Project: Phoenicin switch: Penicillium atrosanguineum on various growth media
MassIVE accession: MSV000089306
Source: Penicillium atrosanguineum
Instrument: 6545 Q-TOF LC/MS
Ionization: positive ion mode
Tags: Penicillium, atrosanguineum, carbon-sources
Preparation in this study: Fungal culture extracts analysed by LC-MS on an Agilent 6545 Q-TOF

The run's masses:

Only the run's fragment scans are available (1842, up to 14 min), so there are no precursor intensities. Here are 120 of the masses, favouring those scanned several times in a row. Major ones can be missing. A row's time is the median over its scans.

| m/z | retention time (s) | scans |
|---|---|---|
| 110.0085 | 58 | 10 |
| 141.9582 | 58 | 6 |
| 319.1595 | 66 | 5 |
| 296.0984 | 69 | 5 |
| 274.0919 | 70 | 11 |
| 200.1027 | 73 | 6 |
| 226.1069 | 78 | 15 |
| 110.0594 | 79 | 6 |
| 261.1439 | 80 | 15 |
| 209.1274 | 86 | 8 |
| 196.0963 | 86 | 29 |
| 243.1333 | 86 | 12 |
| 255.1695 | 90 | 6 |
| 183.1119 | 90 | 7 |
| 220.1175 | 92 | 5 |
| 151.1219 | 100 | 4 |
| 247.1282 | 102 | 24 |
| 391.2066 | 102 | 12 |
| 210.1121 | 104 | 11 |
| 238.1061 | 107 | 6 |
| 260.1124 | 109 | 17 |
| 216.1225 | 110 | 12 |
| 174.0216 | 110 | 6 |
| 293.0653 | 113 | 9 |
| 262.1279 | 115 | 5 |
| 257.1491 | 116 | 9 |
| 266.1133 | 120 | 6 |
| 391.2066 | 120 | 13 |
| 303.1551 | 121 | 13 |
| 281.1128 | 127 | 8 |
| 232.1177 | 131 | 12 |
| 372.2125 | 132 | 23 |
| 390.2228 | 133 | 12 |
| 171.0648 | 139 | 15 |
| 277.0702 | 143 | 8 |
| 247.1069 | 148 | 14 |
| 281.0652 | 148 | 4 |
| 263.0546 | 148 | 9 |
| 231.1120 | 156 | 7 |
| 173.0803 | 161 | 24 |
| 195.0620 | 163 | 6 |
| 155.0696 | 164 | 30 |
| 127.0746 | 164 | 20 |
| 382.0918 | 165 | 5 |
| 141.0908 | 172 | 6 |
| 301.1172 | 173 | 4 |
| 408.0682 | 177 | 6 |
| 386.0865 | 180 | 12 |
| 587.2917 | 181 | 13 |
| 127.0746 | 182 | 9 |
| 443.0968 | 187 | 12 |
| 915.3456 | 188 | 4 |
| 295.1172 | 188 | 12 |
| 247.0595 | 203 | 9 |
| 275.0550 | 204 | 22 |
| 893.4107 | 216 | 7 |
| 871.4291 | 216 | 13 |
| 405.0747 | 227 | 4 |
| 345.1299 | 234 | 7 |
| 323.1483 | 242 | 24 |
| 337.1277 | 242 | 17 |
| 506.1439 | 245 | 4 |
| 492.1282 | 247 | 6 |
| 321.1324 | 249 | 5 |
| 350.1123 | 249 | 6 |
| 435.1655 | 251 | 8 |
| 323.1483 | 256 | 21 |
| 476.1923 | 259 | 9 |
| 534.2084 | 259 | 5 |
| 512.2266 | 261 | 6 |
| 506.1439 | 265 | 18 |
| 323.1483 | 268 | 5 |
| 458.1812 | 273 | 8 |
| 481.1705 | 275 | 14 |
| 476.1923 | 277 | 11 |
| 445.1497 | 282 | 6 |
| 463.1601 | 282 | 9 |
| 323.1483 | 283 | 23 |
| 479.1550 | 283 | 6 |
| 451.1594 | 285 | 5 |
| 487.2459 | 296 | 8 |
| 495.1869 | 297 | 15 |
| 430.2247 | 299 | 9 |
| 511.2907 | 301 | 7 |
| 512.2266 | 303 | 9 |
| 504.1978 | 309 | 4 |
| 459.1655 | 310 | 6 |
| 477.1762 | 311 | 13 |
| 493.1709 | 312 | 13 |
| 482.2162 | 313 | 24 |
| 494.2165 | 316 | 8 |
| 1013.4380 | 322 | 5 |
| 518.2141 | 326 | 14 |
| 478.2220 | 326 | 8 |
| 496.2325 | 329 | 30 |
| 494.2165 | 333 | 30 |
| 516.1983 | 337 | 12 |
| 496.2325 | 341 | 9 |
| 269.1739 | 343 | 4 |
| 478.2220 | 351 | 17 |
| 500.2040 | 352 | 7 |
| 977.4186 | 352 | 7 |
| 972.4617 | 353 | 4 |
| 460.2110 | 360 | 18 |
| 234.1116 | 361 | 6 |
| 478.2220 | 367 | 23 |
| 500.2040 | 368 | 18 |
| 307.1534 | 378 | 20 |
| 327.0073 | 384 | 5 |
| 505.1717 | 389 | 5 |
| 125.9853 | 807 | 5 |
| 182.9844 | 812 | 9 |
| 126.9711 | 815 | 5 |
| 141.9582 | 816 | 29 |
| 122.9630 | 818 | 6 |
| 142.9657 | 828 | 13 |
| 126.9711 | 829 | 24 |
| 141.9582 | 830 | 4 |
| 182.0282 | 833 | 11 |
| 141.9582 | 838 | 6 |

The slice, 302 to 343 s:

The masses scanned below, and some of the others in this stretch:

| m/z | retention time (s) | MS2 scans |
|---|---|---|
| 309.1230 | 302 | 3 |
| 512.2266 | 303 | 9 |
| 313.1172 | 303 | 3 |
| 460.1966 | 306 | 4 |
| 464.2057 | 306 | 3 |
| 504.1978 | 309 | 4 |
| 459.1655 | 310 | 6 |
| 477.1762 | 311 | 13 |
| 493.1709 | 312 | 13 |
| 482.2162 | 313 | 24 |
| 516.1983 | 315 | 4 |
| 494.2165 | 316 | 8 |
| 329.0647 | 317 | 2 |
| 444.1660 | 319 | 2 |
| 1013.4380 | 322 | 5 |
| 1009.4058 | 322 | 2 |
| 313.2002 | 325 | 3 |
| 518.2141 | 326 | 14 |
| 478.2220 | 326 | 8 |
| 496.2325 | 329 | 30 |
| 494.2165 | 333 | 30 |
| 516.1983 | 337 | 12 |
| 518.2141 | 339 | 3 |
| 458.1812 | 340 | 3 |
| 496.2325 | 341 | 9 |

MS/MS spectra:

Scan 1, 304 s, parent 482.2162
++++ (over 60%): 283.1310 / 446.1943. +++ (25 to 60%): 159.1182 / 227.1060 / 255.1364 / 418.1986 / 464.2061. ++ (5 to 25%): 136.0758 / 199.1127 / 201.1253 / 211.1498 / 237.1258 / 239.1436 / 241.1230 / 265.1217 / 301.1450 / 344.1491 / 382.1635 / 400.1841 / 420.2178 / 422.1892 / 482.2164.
C27H32NO7+; most likely C27H31NO7 as [M+H]+. No structure assigned. Estimated probability 0.88. Likely class: Carboxylic acids and derivatives.
Structure candidates for C27H31NO7 [M+H]+, most likely first:
  CC(C=CC(=O)C(C)C(=O)NC(Cc1ccc(O)cc1)C(=O)O)=CC=CC(C)=CC(C)=CC(=O)O (in silico), p=0.10
  not listed, p=0.90

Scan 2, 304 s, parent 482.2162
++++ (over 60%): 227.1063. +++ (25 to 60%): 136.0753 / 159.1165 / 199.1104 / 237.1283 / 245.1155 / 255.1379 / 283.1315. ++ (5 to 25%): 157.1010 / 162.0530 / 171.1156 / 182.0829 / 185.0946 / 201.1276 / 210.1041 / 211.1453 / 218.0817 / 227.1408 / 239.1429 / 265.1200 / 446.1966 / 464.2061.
C27H32NO7+; most likely C27H31NO7 as [M+H]+. No structure assigned. Estimated probability 0.86. Likely class: Carboxylic acids and derivatives.

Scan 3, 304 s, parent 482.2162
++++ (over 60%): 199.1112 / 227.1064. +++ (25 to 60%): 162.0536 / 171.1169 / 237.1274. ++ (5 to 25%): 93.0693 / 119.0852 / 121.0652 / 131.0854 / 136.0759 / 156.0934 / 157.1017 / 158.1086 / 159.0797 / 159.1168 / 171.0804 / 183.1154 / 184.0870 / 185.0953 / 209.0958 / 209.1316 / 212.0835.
C27H32NO7+; most likely C27H31NO7 as [M+H]+. No structure assigned. Estimated probability 0.85.

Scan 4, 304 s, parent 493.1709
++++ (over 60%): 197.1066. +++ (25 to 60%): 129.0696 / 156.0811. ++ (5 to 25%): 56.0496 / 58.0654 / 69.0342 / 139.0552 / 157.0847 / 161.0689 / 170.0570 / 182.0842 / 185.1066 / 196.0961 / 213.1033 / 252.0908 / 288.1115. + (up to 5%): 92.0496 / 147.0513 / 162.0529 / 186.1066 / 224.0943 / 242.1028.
C25H25N4O7+; most likely C25H24N4O7 as [M+H]+. No structure assigned. Estimated probability 0.89.

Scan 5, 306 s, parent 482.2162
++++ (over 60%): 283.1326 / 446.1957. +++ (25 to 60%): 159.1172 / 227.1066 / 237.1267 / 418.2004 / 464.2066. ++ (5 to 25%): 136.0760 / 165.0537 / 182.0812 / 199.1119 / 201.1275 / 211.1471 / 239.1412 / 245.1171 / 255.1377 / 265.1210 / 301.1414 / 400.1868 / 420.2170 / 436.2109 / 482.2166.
C27H32NO7+; most likely C27H31NO7 as [M+H]+. No structure assigned. Estimated probability 0.89. Likely class: Carboxylic acids and derivatives.
Structure candidates for C27H31NO7 [M+H]+, most likely first:
  CC(C=CC(=O)C(C)C(=O)NC(Cc1ccc(O)cc1)C(=O)O)=CC=CC(C)=CC(C)=CC(=O)O (in silico), p=0.10
  not listed, p=0.90

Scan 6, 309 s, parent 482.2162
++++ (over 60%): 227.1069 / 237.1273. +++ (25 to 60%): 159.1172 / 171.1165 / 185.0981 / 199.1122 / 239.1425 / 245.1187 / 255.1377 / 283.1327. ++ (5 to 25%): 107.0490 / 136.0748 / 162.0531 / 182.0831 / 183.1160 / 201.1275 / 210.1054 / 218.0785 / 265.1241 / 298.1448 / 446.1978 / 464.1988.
C27H32NO7+; most likely C27H31NO7 as [M+H]+. No structure assigned. Estimated probability 0.85.

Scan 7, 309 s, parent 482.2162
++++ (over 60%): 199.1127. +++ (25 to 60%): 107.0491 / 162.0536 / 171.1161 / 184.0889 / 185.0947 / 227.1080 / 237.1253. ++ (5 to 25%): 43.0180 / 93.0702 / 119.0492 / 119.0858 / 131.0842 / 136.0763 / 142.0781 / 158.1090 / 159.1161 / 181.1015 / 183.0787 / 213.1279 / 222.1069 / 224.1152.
C27H32NO7+; most likely C27H31NO7 as [M+H]+. No structure assigned. Estimated probability 0.83.

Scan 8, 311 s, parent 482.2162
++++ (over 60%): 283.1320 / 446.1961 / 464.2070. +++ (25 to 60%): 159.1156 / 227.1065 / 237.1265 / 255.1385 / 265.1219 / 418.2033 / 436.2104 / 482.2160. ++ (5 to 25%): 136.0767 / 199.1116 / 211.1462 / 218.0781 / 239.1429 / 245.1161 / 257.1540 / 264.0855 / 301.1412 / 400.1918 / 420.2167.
C27H32NO7+; most likely C27H31NO7 as [M+H]+. No structure assigned. Estimated probability 0.88. Likely class: Carboxylic acids and derivatives.
Structure candidates for C27H31NO7 [M+H]+, most likely first:
  CC(C=CC(=O)C(C)C(=O)NC(Cc1ccc(O)cc1)C(=O)O)=CC=CC(C)=CC(C)=CC(=O)O (in silico), p=0.10
  not listed, p=0.90

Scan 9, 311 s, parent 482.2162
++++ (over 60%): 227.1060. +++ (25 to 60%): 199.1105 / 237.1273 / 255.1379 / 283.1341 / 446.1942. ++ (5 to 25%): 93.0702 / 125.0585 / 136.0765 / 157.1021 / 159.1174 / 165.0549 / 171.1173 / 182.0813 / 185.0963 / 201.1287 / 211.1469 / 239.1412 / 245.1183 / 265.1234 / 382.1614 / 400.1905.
C27H32NO7+; most likely C27H31NO7 as [M+H]+. No structure assigned. Estimated probability 0.86.

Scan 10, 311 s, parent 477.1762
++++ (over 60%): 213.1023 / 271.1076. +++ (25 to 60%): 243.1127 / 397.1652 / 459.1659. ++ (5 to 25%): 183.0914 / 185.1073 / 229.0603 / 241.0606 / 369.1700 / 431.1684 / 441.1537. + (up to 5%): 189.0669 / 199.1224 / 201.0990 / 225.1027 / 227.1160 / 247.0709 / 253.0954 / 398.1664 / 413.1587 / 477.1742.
C25H25N4O6+; most likely C25H24N4O6 as [M+H]+. No structure assigned. Estimated probability 0.99.
Structure candidates for C25H24N4O6 [M+H]+, most likely first:
  CC(=O)c1nc2ccccc2c(=O)n1C(CC1(O)c2ccccc2N2C(=O)C(C)(C)NC21)C(=O)O, p=0.23
  not listed, p=0.77

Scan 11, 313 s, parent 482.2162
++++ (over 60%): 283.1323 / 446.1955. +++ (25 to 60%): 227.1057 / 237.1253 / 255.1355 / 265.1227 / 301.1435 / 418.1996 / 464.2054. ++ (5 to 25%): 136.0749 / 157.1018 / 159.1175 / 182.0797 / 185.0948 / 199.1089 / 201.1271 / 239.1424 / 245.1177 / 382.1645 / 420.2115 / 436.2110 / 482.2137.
C27H32NO7+; most likely C27H31NO7 as [M+H]+. No structure assigned. Estimated probability 0.88. Likely class: Carboxylic acids and derivatives.
Structure candidates for C27H31NO7 [M+H]+, most likely first:
  CC(C=CC(=O)C(C)C(=O)NC(Cc1ccc(O)cc1)C(=O)O)=CC=CC(C)=CC(C)=CC(=O)O (in silico), p=0.10
  not listed, p=0.90

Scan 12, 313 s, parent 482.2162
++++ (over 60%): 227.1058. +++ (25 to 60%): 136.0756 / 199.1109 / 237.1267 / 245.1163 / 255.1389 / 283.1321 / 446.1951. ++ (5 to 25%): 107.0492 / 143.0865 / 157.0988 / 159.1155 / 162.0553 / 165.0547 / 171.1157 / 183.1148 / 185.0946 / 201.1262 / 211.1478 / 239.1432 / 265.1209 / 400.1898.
C27H32NO7+; most likely C27H31NO7 as [M+H]+. No structure assigned. Estimated probability 0.86.

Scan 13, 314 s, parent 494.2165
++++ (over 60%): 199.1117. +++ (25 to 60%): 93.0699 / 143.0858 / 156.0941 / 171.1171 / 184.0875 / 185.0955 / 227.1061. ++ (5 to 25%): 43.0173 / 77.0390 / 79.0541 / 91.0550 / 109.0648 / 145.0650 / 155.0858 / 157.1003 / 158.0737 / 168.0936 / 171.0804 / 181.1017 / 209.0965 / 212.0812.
Ion formula probably C28H32NO7+. A better scan would help confirm this. Estimated probability 0.89.

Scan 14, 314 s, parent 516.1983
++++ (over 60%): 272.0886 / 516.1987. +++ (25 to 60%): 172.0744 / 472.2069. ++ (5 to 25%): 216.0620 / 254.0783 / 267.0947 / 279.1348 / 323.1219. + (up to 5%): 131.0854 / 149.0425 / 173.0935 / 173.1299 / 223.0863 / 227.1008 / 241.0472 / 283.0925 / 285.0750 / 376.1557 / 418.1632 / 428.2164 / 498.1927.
C28H31NNaO7+; most likely C28H31NO7 as [M+Na]+. No structure assigned. Estimated probability 0.74.

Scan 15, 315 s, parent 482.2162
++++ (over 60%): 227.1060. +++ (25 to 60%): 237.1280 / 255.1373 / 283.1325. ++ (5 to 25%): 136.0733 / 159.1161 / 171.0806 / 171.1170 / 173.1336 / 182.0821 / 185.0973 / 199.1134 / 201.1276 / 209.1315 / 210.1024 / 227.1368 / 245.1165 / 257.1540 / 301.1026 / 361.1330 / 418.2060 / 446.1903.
Composition C27H32NO7+; not identified further. Estimated probability 0.99.

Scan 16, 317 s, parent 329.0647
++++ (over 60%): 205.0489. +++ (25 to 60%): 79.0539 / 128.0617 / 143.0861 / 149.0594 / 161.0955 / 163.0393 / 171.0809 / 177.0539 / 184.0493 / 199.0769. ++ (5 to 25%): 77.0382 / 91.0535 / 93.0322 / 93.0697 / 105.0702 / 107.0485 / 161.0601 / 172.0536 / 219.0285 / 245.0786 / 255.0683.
Ion formula probably C17H13O7+. Estimated probability 0.63.

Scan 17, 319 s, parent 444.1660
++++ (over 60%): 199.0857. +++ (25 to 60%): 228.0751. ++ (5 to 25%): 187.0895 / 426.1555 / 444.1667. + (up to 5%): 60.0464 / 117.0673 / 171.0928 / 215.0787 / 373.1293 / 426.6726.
C24H22N5O4+; most likely C24H21N5O4 as [M+H]+. No structure assigned. Estimated probability 0.94.
Structure candidates for C24H21N5O4 [M+H]+, most likely first:
  BRD-K35234321-001-01-9, CC1C(=O)N2c3ccccc3C3(O)CC4C(=O)NC(C)(c5nc6ccccc6c(=O)n54)N1C23, p=0.41
  Fumiquinazoline, CC1NC2N(C1=O)c1ccccc1C21CC2C(=O)NC(C)(O1)c1nc3ccccc3c(=O)n12, p=0.04
  not listed, p=0.55

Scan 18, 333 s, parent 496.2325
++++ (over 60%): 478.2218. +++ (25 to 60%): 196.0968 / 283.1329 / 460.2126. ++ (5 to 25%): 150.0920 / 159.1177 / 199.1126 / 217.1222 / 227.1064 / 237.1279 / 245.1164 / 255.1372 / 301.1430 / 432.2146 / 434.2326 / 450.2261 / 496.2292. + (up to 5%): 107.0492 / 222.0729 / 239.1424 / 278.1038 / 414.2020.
Composition C28H34NO7+; not identified further. Estimated probability 0.92.

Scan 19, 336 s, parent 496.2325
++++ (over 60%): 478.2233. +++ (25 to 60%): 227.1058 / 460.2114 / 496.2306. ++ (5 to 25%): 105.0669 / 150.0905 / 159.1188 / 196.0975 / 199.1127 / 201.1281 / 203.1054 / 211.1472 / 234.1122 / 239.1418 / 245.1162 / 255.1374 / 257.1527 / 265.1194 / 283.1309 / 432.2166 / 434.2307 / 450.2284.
Composition C28H34NO7+; not identified further. Estimated probability 0.92.

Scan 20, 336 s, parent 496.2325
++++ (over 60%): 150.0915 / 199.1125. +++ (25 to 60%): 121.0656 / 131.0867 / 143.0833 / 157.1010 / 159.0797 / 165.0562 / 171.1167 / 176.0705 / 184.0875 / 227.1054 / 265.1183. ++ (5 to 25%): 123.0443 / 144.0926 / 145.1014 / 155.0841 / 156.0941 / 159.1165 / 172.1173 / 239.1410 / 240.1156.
Composition C28H34NO7+; not identified further. Estimated probability 0.91.

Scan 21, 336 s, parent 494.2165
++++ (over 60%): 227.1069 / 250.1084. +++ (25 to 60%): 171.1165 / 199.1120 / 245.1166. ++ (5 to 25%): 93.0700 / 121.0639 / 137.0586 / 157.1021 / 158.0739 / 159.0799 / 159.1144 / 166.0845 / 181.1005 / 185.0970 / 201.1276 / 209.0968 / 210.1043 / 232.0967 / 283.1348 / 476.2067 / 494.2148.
Composition C28H32NO7+; not identified further. Estimated probability 0.91.

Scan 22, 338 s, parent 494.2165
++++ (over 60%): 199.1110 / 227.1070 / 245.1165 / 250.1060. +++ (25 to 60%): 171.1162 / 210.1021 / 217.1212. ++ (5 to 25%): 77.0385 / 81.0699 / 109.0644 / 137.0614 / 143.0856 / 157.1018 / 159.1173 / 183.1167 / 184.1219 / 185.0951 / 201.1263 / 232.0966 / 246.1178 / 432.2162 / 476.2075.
Composition C28H32NO7+; not identified further. Estimated probability 0.91.

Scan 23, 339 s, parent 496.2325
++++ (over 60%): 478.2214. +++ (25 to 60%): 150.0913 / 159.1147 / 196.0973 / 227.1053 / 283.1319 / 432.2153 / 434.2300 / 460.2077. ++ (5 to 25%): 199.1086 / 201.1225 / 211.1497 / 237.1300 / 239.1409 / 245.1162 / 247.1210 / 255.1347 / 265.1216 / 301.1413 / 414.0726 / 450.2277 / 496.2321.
Composition C28H34NO7+; not identified further. Estimated probability 0.92.

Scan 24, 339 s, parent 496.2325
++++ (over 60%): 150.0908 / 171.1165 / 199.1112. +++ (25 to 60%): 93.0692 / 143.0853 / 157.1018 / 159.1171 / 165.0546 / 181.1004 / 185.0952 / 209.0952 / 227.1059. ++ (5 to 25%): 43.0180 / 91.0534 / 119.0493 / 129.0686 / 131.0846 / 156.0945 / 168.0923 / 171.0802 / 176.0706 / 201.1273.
Composition C28H34NO7+; not identified further. Estimated probability 0.91.

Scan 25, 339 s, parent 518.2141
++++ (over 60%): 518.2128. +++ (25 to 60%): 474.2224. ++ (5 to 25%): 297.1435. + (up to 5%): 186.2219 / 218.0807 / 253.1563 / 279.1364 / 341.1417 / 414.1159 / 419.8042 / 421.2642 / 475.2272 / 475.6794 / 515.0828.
Composition C28H33NNaO7+; not identified further. This ion alone may not settle the call. Estimated probability 0.90.

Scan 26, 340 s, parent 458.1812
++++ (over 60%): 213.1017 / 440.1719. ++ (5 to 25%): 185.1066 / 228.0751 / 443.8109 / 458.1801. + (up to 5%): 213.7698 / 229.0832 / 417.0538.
Composition C25H24N5O4+; not identified further. Estimated probability 1.00.

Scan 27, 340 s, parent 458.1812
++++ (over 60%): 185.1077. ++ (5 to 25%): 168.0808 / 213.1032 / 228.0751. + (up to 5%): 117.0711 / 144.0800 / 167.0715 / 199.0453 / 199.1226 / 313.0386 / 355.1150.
Composition C25H24N5O4+; not identified further. Estimated probability 0.99.

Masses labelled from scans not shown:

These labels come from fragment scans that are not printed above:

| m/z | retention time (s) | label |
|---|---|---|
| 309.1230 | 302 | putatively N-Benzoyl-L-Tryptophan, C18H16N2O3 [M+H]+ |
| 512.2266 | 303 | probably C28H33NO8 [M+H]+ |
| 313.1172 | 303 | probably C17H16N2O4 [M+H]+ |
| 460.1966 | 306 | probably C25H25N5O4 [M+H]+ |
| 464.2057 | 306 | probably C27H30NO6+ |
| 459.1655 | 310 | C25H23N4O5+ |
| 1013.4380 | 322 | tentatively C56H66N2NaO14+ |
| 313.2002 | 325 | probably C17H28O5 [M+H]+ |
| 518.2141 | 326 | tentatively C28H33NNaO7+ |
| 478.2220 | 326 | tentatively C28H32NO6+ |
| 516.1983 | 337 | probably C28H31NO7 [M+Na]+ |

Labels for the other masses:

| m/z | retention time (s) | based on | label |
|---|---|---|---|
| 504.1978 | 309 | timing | probably [M+Na]+ of the molecule that gives 482.2162 (C27H31NO7) |
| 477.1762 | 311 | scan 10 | probably C25H24N4O6 [M+H]+ |
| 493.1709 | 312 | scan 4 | probably C25H24N4O7 [M+H]+ |
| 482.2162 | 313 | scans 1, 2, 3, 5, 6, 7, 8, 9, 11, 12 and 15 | probably C27H31NO7 [M+H]+ |
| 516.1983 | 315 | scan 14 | probably C28H31NO7 [M+Na]+ |
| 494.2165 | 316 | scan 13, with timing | probably [M+H]+ of the molecule that gives 516.1983 (C28H31NO7) |
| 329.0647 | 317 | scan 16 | tentatively C17H13O7+ |
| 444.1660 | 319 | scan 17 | probably C24H21N5O4 [M+H]+ |
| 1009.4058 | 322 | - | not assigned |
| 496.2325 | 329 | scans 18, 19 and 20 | C28H34NO7+ |
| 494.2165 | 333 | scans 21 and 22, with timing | probably [M+H]+ of the molecule that gives 516.1983 (C28H31NO7) |
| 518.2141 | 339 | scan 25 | probably C28H33NNaO7+ |
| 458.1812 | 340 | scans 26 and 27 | C25H24N5O4+ |
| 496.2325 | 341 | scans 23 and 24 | C28H34NO7+ |

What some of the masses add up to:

- At 313 s, 2 masses probably come from one molecule, C27H31NO7: 482.2162 [M+H]+ and 504.1978 [M+Na]+.
- At 315 s, 2 masses probably come from one molecule, C28H31NO7: 516.1983 [M+Na]+ and 494.2165 [M+H]+.
- At 337 s, 2 masses probably come from one molecule, C28H31NO7: 516.1983 [M+Na]+ and 494.2165 [M+H]+.